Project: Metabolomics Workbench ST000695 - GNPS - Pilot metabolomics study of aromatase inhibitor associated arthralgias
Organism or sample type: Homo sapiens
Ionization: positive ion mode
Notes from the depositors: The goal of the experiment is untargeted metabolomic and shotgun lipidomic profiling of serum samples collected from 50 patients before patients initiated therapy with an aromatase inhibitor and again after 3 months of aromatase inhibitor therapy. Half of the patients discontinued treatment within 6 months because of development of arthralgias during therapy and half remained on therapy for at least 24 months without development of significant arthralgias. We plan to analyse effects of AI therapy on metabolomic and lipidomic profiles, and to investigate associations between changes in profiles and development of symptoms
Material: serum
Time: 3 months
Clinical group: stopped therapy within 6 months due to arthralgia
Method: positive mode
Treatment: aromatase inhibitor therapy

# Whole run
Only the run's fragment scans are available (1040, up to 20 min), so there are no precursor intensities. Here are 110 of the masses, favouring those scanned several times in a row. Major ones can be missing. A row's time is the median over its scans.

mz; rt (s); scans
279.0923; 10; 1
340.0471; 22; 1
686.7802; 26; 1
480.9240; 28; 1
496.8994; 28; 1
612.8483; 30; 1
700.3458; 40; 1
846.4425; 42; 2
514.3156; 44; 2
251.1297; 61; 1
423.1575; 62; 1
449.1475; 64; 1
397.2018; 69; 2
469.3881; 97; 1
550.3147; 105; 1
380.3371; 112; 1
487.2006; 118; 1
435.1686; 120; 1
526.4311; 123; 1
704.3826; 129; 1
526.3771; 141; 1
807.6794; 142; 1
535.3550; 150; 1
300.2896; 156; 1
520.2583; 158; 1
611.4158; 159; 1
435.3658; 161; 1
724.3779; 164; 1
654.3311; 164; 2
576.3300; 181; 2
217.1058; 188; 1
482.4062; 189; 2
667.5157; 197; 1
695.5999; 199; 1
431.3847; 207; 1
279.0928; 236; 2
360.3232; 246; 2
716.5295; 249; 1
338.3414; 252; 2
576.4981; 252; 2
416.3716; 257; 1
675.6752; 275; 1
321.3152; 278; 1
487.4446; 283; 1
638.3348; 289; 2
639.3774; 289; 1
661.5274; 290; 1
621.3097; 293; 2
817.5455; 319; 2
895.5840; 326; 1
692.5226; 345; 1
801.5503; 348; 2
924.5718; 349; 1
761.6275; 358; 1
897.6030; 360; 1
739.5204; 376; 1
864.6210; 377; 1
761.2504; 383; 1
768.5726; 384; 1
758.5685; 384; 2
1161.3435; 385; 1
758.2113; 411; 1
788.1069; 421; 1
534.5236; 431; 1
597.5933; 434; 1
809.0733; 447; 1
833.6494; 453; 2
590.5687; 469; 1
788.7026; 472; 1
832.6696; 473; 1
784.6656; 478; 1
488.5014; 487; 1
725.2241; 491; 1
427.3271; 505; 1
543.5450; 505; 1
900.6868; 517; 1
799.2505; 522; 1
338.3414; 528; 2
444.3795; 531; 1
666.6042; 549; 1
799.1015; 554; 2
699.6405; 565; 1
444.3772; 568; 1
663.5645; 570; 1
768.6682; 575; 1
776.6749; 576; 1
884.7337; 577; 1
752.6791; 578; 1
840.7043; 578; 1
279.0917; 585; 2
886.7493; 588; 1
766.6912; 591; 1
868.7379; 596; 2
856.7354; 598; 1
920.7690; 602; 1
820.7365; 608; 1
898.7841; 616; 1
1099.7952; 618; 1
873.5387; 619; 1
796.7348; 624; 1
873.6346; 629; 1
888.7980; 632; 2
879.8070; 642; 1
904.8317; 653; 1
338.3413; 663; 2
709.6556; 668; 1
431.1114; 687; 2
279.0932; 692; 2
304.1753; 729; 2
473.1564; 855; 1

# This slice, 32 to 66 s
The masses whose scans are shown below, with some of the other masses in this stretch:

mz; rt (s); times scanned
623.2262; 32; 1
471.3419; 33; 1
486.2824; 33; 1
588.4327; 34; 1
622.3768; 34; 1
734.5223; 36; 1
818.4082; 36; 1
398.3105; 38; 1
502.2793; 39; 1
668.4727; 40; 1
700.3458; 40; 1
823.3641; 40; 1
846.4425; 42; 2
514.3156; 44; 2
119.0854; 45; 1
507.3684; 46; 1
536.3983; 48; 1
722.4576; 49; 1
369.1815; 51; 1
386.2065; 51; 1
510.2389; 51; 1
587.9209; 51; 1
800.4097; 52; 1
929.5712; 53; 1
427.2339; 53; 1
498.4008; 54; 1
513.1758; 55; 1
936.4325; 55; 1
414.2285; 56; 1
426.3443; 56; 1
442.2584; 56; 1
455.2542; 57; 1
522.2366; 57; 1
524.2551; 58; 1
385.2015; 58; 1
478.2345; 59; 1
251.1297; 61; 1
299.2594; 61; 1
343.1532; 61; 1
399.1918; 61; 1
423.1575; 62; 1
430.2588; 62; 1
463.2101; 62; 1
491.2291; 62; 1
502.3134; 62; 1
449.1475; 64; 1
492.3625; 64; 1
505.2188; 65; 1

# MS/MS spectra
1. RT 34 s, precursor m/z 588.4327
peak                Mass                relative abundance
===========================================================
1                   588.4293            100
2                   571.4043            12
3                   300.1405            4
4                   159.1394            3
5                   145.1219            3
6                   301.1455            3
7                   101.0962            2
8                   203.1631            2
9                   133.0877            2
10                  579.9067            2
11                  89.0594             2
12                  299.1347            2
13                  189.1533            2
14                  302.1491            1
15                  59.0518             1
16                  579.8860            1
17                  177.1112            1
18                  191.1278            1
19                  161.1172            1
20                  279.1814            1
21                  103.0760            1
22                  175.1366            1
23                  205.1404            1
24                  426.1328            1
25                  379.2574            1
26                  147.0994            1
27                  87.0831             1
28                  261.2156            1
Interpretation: Fragments with one fitting formula: 103.0760 C5H11O2+, 89.0594 C4H9O2+. Formula: undetermined. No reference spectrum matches.

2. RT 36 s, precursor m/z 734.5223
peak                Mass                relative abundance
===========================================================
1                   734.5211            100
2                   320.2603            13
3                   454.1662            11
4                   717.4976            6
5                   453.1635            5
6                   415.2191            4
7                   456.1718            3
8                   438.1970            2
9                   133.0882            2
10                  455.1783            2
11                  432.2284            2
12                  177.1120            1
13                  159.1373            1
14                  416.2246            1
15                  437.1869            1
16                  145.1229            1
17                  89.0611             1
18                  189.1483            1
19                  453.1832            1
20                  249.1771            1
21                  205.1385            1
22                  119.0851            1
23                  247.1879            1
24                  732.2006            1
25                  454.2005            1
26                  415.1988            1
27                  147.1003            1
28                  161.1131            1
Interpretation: Losses from the precursor: NH3 to 717.4976. Fragments with one fitting formula: 119.0851 C9H11+. Formula: undetermined. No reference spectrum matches.

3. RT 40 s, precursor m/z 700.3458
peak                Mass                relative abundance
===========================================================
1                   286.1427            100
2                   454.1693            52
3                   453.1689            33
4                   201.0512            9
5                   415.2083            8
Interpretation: Formula: undetermined. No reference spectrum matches.

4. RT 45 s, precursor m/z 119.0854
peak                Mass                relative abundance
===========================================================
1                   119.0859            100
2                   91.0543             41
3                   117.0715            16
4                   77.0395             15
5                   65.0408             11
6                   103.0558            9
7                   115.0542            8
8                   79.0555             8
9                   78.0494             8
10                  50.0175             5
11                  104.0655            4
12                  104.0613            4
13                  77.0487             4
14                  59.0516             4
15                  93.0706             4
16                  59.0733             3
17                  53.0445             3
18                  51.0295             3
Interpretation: Ion formula probably C9H11+. The call may need more than this one scan. (p = 0.77).
Peaks:
77.0395 C6H5+ (loss of C3H6)
79.0555 C6H7+ (loss of C3H4)
91.0543 C7H7+ (loss of C2H4)
93.0706 C7H9+ (loss of C2H2)
119.0859 precursor

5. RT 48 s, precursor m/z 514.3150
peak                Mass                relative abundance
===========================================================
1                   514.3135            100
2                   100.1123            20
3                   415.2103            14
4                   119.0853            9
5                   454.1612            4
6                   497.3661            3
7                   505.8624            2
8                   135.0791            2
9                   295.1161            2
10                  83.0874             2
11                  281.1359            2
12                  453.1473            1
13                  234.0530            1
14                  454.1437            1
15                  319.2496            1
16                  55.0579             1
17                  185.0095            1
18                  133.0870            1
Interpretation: Fragments with one fitting formula: 119.0853 C9H11+, 100.1123 C6H14N+. Formula: undetermined. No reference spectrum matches.

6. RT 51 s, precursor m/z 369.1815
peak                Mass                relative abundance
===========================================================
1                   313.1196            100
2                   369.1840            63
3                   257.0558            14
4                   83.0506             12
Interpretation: Ion formula probably C21H25N2O4+. (p = 0.73).
Peaks:
257.0558 C13H9N2O4+ (loss of C8H16)
313.1196 C17H17N2O4+ (loss of C4H8)
369.1840 precursor

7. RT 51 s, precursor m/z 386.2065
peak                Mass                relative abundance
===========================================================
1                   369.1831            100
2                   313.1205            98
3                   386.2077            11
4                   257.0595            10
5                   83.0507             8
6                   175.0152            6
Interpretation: Ion formula probably C19H33NO5P+. (p = 0.57).
Peaks:
175.0152 C6H8O4P+
257.0595 C11H14O5P+ (loss of C8H19N)
313.1205 C15H22O5P+ (loss of C4H11N)
369.1831 C19H30O5P+ (loss of NH3)
386.2077 precursor

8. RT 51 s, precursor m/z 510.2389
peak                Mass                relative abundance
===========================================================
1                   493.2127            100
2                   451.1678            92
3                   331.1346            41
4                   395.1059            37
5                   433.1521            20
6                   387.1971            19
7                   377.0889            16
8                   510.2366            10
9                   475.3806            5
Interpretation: Ion C22H42NO8P2+, likely [M+NH4]+ of C22H38O8P2; structure open. (p = 0.82).
Peaks:
433.1521 C19H31O7P2+
451.1678 C19H33O8P2+ (loss of C3H9N)
493.2127 C22H39O8P2+ (loss of NH3)
510.2366 precursor

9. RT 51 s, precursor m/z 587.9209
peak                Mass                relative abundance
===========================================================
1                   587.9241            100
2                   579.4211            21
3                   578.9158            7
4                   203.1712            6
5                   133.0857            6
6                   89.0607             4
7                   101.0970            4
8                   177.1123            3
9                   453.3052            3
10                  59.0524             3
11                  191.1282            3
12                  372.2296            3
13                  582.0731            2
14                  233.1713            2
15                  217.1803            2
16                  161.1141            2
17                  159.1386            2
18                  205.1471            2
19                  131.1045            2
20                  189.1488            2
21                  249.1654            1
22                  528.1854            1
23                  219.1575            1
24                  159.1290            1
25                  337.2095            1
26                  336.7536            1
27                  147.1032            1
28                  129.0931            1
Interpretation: Fragments with one fitting formula: 159.1386 C9H19O2+, 101.0970 C6H13O+, 89.0607 C4H9O2+. Possible markers: 89.0607 (polyethylene glycol unit). Formula: undetermined. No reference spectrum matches.

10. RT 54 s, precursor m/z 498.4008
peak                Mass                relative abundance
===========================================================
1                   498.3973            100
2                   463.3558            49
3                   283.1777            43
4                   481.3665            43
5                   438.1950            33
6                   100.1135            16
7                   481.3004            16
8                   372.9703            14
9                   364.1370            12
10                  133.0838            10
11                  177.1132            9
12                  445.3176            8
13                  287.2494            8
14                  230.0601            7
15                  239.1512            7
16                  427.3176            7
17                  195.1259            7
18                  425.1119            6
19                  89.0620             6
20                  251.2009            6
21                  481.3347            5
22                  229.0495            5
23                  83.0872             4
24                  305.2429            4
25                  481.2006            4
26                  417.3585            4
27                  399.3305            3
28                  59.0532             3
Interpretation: Ion formula probably C25H56NO8+. The call may need more than this one scan.

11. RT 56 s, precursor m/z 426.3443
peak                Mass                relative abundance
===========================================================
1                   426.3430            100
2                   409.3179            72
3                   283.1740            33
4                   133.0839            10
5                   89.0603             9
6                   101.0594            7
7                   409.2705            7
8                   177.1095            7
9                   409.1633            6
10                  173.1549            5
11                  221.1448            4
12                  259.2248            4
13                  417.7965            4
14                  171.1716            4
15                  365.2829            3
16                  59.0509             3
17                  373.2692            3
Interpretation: Ion C21H48NO7+, likely [M+NH4]+ of C21H44O7; structure open. (p = 0.78). Class: Organooxygen compounds.
Ranked candidates for C21H44O7 [M+NH4]+:
CCCCCCCCCOCCOCCOCCOCCOCCOCCO 0.52
not listed 0.48
Peaks:
89.0603 C4H9O2+
101.0594 C5H9O2+
173.1549 C10H21O2+
283.1740 C12H27O7+ (loss of C9H21N)
409.3179 C21H45O7+ (loss of NH3)
426.3430 precursor

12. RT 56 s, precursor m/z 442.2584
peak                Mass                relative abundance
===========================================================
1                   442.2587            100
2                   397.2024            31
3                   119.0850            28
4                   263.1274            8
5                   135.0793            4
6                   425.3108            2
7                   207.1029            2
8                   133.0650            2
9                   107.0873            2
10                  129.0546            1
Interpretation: Ion formula probably C26H36NO5+. (p = 0.56).
Peaks:
119.0850 C9H11+
129.0546 C6H9O3+
133.0650 C9H9O+
207.1029 C12H15O3+
263.1274 C15H19O4+ (loss of C11H17NO)
397.2024 C24H29O5+ (loss of C2H7N)
442.2587 precursor

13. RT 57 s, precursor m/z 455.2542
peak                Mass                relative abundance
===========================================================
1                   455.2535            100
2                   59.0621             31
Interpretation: Composition C26H35N2O5+; not identified further. Another ion of the same compound would help confirm this.

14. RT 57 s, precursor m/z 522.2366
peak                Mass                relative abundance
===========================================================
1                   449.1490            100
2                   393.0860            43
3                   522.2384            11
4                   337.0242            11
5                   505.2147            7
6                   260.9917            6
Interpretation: Ranked ion formulas (unconfirmed): C23H40NO10S+, score 0.44. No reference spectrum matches.

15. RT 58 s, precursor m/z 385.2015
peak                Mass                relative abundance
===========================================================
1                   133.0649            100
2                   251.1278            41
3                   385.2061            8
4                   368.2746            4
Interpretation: Ion C23H29O5+, likely [M+H]+ of C23H28O5; structure open. (p = 0.85).
Peaks:
133.0649 C9H9O+
251.1278 C14H19O4+ (loss of C9H10O)

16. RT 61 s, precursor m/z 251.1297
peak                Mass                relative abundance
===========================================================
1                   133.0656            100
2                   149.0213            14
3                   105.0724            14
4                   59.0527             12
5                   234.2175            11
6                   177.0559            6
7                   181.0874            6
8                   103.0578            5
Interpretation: Losses from the precursor: C6H10O4 to 105.0724. Ranked ion formulas (unconfirmed): C11H23O4S+, score 0.08. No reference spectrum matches.

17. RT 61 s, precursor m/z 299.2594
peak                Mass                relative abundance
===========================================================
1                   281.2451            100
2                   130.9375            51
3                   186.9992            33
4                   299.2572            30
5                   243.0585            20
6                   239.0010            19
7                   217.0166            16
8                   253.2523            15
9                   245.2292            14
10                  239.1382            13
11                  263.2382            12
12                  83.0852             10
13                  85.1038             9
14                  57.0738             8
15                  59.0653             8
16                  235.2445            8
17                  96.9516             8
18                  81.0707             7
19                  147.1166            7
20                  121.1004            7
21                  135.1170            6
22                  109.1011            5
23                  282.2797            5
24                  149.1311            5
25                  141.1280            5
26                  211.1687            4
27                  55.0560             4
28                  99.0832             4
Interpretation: Ion formula probably C18H35O3+.

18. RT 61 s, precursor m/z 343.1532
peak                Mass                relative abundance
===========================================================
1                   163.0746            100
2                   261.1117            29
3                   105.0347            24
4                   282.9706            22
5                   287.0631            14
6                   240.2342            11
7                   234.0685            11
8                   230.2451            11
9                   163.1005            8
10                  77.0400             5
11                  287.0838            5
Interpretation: Likely Di(propylene glycol) dibenzoate, CC(COCC(C)OC(=O)c1ccccc1)OC(=O)c1ccccc1 or a close isomer (C20H22O5, [M+H]+). This scan alone may not settle the call. (p = 0.71).
Ranked candidates for C20H22O5 [M+H]+:
Di(propylene glycol) dibenzoate, CC(COCC(C)OC(=O)c1ccccc1)OC(=O)c1ccccc1 0.35
2-(2-benzoyloxypropoxy)propyl benzoate, CC(COC(=O)c1ccccc1)OCC(C)OC(=O)c1ccccc1 0.07
3-(2-benzoyloxypropoxy)propyl benzoate, CC(COCCCOC(=O)c1ccccc1)OC(=O)c1ccccc1 0.05
not listed 0.53
Peaks:
105.0347 C7H5O+
163.0746 C10H11O2+ (loss of C10H12O3)
261.1117 C15H17O4+ (loss of C5H6O)

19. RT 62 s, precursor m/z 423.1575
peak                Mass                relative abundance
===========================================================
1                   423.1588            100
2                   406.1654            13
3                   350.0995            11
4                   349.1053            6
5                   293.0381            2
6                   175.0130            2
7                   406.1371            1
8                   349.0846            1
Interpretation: Appears at about the same time as scan 15, and together they fit one molecule, C23H28O5, as [M+H]+ there and [M+K]+ here. So this ion is probably C23H28KO5+.

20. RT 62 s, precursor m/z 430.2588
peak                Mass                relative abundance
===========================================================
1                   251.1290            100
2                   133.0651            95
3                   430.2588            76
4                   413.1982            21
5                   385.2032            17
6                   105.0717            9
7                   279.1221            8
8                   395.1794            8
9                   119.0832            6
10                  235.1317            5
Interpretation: Losses from the precursor: C2H7N to 385.2032. Ranked ion formulas (unconfirmed): C25H36NO5+, score 0.63. If C25H36NO5+: assigned product ions: 385.2032 C23H29O5+, 279.1221 C15H19O5+, 251.1290 C14H19O4+, 235.1317 C14H19O3+, 133.0651 C9H9O+. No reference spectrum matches.

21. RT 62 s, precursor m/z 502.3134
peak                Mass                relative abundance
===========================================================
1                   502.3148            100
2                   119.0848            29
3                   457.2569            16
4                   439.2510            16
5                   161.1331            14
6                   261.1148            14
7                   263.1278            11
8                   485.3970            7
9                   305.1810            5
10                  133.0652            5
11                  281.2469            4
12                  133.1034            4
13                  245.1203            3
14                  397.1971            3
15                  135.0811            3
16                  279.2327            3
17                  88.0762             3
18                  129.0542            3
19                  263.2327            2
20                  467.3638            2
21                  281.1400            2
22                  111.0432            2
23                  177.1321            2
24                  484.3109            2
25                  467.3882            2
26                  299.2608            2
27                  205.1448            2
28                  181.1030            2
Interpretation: Losses from the precursor: C2H7N to 457.2569. Fragments with one fitting formula: 161.1331 C12H17+, 135.0811 C9H11O+, 88.0762 C4H10NO+. Formula: undetermined. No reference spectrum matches.

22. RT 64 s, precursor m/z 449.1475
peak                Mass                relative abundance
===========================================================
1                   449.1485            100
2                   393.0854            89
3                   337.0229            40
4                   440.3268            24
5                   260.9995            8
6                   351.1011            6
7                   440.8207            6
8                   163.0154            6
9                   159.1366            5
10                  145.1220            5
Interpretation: Ion formula probably C19H31O8P2+. This scan alone may not settle the call. (p = 0.62).
Ranked candidates for C19H30O8P2 [M+H]+:
CC(C)(C)c1ccc(OP2(=O)OCC3(COP(=O)(O)OC3)CO2)c(C(C)(C)C)c1 0.28
not listed 0.72
Peaks:
145.1220 C8H17O2+
163.0154 C5H8O4P+
337.0229 C11H15O8P2+ (loss of C8H16)
393.0854 C15H23O8P2+ (loss of C4H8)
449.1485 precursor

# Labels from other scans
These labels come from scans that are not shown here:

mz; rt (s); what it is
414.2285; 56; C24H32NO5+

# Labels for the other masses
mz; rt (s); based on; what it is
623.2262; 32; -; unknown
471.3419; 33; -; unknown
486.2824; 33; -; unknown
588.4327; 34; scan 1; unknown
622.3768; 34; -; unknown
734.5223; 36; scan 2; unknown
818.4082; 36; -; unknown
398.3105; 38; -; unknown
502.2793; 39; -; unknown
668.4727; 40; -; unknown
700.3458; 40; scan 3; unknown
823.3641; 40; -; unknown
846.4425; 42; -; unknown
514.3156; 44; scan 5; unknown
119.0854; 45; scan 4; tentatively C9H11+
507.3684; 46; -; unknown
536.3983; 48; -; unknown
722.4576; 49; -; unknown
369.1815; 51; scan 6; tentatively C21H25N2O4+
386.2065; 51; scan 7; tentatively C19H33NO5P+
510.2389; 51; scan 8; probably C22H38O8P2 [M+NH4]+
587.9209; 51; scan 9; unknown
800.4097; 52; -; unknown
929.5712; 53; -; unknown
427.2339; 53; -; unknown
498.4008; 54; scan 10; tentatively C25H56NO8+
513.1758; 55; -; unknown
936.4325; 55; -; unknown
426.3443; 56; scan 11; probably C21H44O7 [M+NH4]+
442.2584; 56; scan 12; tentatively C26H36NO5+
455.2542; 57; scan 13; probably C26H35N2O5+
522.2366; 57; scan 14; unknown
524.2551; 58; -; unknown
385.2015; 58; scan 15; probably C23H28O5 [M+H]+
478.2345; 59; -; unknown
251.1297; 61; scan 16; unknown
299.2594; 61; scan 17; tentatively C18H35O3+
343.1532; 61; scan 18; likely Di(propylene glycol) dibenzoate or an isomer, C20H22O5 [M+H]+, usually a lab contaminant
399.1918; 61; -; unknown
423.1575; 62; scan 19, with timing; probably [M+K]+ of the molecule that gives 385.2015 (C23H28O5)
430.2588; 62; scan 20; unknown
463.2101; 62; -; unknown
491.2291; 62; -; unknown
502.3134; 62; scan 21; unknown
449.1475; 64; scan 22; tentatively C19H31O8P2+
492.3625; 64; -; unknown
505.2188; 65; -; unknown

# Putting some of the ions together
- At 58 s, 2 masses probably come from one molecule, C23H28O5: 385.2015 [M+H]+ and 423.1575 [M+K]+.